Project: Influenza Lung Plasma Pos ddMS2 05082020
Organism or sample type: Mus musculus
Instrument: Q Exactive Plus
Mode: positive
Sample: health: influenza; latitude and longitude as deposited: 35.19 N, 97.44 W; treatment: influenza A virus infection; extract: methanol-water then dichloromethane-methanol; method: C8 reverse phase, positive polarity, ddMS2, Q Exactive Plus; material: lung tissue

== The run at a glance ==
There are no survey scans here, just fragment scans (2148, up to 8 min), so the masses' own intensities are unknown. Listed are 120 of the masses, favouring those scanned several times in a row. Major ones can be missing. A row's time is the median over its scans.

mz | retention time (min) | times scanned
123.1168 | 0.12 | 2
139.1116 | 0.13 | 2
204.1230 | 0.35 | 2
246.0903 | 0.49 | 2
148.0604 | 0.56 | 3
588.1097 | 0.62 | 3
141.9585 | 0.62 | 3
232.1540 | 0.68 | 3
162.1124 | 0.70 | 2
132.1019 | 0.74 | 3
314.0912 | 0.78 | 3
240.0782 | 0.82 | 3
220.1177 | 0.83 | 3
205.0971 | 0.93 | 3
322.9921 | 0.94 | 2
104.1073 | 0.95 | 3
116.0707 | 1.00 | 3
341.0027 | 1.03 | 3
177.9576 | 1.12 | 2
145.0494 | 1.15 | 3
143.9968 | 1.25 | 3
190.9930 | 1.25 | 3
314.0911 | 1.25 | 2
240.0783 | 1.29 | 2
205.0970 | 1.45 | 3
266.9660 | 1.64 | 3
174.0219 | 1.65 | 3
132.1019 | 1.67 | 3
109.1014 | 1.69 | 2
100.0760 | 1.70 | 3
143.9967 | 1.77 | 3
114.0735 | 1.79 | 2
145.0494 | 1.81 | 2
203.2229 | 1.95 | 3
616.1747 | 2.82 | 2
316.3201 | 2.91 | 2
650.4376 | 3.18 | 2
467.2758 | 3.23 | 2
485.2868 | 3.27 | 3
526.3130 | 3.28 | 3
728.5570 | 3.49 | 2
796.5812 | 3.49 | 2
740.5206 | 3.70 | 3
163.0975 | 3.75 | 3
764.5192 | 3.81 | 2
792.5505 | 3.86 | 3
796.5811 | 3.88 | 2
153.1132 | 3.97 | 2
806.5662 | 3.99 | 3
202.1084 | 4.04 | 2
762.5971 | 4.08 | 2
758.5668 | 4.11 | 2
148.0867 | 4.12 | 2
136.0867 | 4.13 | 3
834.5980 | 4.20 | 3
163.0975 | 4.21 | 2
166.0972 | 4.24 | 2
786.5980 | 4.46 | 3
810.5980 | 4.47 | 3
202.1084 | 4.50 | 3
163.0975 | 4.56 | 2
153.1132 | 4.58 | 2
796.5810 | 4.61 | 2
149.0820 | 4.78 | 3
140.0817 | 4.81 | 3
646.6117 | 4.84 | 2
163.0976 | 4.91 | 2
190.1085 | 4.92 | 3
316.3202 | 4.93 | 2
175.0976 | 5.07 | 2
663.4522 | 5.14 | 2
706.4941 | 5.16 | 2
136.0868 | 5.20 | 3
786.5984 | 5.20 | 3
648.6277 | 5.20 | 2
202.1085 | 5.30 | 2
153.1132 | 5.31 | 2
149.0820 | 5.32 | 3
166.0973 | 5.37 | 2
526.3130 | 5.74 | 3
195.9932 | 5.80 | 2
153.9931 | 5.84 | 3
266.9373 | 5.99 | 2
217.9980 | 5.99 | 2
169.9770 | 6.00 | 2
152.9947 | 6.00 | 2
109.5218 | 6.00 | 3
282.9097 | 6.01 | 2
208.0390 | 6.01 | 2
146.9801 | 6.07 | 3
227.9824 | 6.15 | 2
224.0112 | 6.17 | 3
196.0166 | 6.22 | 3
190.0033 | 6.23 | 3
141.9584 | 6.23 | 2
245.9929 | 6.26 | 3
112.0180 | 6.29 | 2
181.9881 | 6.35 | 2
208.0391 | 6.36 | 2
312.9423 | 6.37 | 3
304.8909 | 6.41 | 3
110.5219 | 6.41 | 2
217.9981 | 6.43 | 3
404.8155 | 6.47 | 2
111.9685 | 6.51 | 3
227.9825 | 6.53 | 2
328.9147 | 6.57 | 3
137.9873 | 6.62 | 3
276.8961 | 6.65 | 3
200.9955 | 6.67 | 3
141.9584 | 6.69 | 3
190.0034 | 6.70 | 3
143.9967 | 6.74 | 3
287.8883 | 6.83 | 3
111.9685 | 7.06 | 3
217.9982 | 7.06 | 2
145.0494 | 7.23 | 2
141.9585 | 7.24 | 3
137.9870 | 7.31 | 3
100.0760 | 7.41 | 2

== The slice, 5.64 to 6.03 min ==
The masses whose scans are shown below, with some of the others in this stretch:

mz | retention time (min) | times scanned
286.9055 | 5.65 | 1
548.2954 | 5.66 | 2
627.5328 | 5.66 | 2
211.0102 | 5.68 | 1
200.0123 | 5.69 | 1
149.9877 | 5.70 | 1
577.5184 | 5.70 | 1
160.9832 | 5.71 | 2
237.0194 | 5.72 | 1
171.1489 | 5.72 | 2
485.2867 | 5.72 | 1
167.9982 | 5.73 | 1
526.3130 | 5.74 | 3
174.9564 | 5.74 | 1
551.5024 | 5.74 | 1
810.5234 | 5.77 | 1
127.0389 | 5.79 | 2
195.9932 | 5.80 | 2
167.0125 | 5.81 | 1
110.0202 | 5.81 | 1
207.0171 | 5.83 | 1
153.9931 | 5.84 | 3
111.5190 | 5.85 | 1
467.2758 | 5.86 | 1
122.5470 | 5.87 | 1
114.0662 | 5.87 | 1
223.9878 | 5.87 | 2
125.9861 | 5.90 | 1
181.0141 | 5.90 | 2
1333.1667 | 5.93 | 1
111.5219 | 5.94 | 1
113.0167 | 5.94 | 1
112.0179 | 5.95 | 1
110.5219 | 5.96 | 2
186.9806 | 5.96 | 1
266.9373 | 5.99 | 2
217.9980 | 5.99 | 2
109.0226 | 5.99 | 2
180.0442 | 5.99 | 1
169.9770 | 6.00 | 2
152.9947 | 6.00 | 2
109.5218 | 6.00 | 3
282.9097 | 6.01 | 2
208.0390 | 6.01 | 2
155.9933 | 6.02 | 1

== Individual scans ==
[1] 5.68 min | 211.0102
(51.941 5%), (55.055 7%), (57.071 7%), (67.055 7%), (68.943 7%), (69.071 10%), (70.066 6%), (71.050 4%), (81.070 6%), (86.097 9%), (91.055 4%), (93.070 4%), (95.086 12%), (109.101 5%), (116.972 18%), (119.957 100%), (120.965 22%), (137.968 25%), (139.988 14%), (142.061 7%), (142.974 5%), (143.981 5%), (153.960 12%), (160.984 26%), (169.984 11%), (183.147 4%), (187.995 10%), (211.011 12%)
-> Likely inorganic or metal-containing ion. (p = 0.80)

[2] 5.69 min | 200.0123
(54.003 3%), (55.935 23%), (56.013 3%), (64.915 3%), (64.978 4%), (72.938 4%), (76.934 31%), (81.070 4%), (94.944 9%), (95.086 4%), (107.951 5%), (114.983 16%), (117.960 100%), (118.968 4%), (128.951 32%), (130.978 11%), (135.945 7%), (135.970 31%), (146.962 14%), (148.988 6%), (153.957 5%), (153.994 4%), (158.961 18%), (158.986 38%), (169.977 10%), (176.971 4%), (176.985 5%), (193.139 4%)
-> Likely inorganic or metal-containing ion. (p = 0.80)

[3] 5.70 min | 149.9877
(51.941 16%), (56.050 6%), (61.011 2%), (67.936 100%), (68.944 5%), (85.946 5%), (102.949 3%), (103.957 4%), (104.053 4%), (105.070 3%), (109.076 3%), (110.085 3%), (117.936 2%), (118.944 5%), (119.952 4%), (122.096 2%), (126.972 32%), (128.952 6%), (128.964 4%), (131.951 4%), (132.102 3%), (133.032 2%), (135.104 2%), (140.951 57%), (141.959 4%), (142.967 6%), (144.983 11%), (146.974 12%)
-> Likely inorganic or metal-containing ion. (p = 0.80)

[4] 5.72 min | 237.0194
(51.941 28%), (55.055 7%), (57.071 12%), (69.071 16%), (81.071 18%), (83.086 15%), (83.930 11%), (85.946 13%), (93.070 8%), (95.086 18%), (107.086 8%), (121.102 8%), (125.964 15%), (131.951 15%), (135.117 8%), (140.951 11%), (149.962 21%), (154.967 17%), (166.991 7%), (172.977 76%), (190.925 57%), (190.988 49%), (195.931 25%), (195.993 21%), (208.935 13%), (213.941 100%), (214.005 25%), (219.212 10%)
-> Likely inorganic or metal-containing ion. (p = 0.80)

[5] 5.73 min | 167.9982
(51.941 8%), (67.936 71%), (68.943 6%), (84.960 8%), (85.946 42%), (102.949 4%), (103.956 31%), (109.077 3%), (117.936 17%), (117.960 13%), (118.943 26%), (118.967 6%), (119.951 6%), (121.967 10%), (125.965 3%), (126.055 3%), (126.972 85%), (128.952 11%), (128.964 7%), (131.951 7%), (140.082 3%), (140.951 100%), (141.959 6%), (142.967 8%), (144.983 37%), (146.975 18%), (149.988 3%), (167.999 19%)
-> Likely inorganic or metal-containing ion. (p = 0.80)

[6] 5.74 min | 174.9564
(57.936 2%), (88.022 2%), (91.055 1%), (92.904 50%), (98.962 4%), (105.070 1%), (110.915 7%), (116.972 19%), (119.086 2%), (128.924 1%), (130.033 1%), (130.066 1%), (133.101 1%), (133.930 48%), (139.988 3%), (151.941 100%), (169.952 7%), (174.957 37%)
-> Likely inorganic or metal-containing ion. (p = 0.80)

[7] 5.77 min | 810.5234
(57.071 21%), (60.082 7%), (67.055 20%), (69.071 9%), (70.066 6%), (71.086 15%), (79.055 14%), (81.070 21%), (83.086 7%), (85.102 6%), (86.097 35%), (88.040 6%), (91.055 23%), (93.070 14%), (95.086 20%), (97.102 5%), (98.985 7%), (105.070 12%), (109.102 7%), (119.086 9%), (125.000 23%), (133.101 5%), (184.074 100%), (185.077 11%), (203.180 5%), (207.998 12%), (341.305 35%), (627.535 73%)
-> Peaks explained: 627.535 C41H71O4+, 341.305 C21H41O3+, 184.074 C5H15NO4P+, 125.000 C2H6O4P+, 91.055 C7H7+, 86.097 C5H12N+. Tentatively the lipid PS 38:5 (C44H76NO10P, [M+H]+). (p = 0.59)

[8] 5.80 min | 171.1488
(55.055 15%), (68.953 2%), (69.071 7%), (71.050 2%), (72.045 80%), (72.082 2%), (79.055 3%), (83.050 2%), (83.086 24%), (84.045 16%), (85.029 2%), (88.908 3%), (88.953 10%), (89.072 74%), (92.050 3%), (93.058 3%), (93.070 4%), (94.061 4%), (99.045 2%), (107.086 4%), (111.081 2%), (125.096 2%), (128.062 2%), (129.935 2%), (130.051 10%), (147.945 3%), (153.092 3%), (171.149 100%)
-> Fragment formulas: 89.072 C3H9N2O+, 83.086 C6H11+, 72.045 C3H6NO+. Tentatively 3-Cyclohexyl-1,1-dimethylurea, CN(C)C(=O)NC1CCCCC1 (C9H18N2O, [M+H]+). (p = 0.54).
Structure candidates for C9H18N2O [M+H]+, most likely first: 3-Cyclohexyl-1,1-dimethylurea, CN(C)C(=O)NC1CCCCC1 0.54 | something else 0.46

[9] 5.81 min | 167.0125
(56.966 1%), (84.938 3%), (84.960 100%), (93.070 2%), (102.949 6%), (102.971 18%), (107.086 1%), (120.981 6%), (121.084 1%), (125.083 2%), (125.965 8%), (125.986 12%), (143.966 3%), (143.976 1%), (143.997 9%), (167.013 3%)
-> Likely inorganic or metal-containing ion. (p = 0.80)

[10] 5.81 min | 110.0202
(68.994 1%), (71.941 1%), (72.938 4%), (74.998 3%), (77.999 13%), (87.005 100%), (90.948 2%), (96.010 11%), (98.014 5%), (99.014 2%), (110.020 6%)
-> Likely inorganic or metal-containing ion. A better scan would help confirm this. (p = 0.90)

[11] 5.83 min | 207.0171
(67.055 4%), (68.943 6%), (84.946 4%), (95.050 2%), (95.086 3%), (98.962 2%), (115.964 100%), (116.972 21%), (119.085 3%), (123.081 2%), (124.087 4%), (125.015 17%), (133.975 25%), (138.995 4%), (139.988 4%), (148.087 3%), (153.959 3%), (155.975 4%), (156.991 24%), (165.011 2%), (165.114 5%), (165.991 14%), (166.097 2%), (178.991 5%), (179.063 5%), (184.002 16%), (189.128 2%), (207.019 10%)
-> Likely inorganic or metal-containing ion. (p = 0.80)

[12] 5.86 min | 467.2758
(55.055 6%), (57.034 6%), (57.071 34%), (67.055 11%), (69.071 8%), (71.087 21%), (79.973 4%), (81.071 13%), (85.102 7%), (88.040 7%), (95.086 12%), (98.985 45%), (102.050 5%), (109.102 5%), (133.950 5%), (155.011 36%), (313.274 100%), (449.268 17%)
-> Losses from the precursor: H2O to 449.268. Tentative composition C22H44O8P+. (p = 0.68)

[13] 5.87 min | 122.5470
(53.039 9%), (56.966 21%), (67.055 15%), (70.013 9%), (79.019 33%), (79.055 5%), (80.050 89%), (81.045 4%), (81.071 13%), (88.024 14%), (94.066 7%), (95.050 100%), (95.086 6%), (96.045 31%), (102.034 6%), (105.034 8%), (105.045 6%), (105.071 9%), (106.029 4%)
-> No formula scored well. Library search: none.

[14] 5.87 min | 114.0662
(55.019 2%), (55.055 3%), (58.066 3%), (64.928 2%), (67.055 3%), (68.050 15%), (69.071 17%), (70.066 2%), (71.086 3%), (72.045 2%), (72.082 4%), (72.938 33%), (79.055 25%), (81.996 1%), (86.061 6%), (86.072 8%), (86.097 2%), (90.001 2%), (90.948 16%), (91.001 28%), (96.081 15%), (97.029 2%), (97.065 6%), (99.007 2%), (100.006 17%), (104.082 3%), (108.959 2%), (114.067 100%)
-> Losses from the precursor: CO to 86.072. The ion is C4H8N3O+. A better scan would help confirm this.

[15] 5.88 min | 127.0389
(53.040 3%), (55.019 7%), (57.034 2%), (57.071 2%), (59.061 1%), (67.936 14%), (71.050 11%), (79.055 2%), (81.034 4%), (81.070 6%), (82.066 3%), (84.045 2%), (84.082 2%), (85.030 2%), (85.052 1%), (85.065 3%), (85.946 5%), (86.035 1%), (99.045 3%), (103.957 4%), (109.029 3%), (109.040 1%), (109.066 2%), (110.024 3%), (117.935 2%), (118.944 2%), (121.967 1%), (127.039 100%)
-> Losses from the precursor: H2O to 109.029, CO to 99.045, CH2O2 to 81.034, C2H2O3 to 53.040. Fragments with one fitting formula: 99.045 C5H7O2+, 81.034 C5H5O+, 71.050 C4H7O+, 55.019 C3H3O+, 53.040 C4H5+. No formula scored well. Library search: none.

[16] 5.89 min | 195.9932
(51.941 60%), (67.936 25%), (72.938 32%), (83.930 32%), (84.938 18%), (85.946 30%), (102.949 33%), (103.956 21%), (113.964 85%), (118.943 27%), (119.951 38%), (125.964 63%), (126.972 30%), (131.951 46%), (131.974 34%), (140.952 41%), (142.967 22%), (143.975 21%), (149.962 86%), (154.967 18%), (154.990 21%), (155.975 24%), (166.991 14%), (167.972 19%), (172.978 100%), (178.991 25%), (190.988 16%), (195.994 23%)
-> Likely inorganic or metal-containing ion. (p = 0.80)

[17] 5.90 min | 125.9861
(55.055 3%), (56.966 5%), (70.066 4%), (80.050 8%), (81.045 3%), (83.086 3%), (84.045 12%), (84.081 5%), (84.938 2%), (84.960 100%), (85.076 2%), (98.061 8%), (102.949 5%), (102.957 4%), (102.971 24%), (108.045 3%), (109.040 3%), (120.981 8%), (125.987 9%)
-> Reads as calcium adduct ion (CaC3H4NO2+). (p = 0.65)

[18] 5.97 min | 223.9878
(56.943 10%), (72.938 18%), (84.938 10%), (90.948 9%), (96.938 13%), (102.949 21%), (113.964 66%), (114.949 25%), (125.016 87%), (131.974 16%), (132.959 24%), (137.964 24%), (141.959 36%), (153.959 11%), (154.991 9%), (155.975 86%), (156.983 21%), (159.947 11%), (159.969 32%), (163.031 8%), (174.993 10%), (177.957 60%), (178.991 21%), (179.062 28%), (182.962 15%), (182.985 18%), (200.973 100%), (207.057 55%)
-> Likely inorganic or metal-containing ion. A better scan would help confirm this. (p = 0.78)

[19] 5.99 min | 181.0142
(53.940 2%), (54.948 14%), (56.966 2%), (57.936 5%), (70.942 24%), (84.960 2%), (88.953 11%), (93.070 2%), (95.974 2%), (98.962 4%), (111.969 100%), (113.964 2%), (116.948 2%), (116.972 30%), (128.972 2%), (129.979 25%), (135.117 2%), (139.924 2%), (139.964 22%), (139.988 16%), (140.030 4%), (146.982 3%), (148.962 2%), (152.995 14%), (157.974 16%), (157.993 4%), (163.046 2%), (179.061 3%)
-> Likely inorganic or metal-containing ion. (p = 0.80)

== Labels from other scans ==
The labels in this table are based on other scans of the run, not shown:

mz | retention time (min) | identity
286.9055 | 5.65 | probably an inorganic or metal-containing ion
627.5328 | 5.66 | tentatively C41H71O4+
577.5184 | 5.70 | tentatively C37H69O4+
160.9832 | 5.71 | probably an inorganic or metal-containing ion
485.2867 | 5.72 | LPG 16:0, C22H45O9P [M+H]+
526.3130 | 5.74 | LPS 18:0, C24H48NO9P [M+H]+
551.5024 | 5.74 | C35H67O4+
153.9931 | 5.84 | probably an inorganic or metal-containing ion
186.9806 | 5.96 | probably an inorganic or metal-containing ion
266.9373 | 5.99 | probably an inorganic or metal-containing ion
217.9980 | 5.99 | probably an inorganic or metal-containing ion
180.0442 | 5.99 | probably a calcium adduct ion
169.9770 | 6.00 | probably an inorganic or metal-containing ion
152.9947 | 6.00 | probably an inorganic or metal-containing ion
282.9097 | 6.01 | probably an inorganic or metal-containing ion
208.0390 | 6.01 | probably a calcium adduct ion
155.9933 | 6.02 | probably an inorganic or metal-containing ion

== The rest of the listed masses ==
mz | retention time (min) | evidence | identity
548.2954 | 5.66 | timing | probably [M+Na]+ of the molecule that gives 526.3130 (LPS 18:0)
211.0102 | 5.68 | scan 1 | probably an inorganic or metal-containing ion
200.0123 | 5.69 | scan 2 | probably an inorganic or metal-containing ion
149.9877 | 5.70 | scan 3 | probably an inorganic or metal-containing ion
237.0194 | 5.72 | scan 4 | probably an inorganic or metal-containing ion
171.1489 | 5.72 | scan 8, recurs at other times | tentatively 3-Cyclohexyl-1,1-dimethylurea, C9H18N2O [M+H]+ (perhaps background, or a peak's tail)
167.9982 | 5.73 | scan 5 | probably an inorganic or metal-containing ion
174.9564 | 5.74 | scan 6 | probably an inorganic or metal-containing ion
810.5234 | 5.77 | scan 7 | tentatively PS 38:5, C44H76NO10P [M+H]+
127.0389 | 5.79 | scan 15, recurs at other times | unassigned (perhaps background, or a peak's tail)
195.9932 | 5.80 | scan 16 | probably an inorganic or metal-containing ion
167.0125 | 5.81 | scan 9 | probably an inorganic or metal-containing ion
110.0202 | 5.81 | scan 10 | probably an inorganic or metal-containing ion
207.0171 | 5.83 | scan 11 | probably an inorganic or metal-containing ion
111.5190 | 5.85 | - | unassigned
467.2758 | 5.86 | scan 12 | tentatively C22H44O8P+
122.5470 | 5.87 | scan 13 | unassigned
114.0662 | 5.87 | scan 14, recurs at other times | probably C4H8N3O+ (perhaps background, or a peak's tail)
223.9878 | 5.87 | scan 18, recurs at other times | probably an inorganic or metal-containing ion (perhaps background, or a peak's tail)
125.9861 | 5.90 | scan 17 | probably a calcium adduct ion
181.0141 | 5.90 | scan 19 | probably an inorganic or metal-containing ion
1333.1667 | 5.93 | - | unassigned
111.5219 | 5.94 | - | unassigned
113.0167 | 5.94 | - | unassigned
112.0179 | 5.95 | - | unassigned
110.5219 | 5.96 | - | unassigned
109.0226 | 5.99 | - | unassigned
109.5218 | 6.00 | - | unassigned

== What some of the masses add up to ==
- At 5.74 min, 2 masses probably come from one molecule, LPS 18:0 (C24H48NO9P): 526.3130 [M+H]+ and 548.2954 [M+Na]+.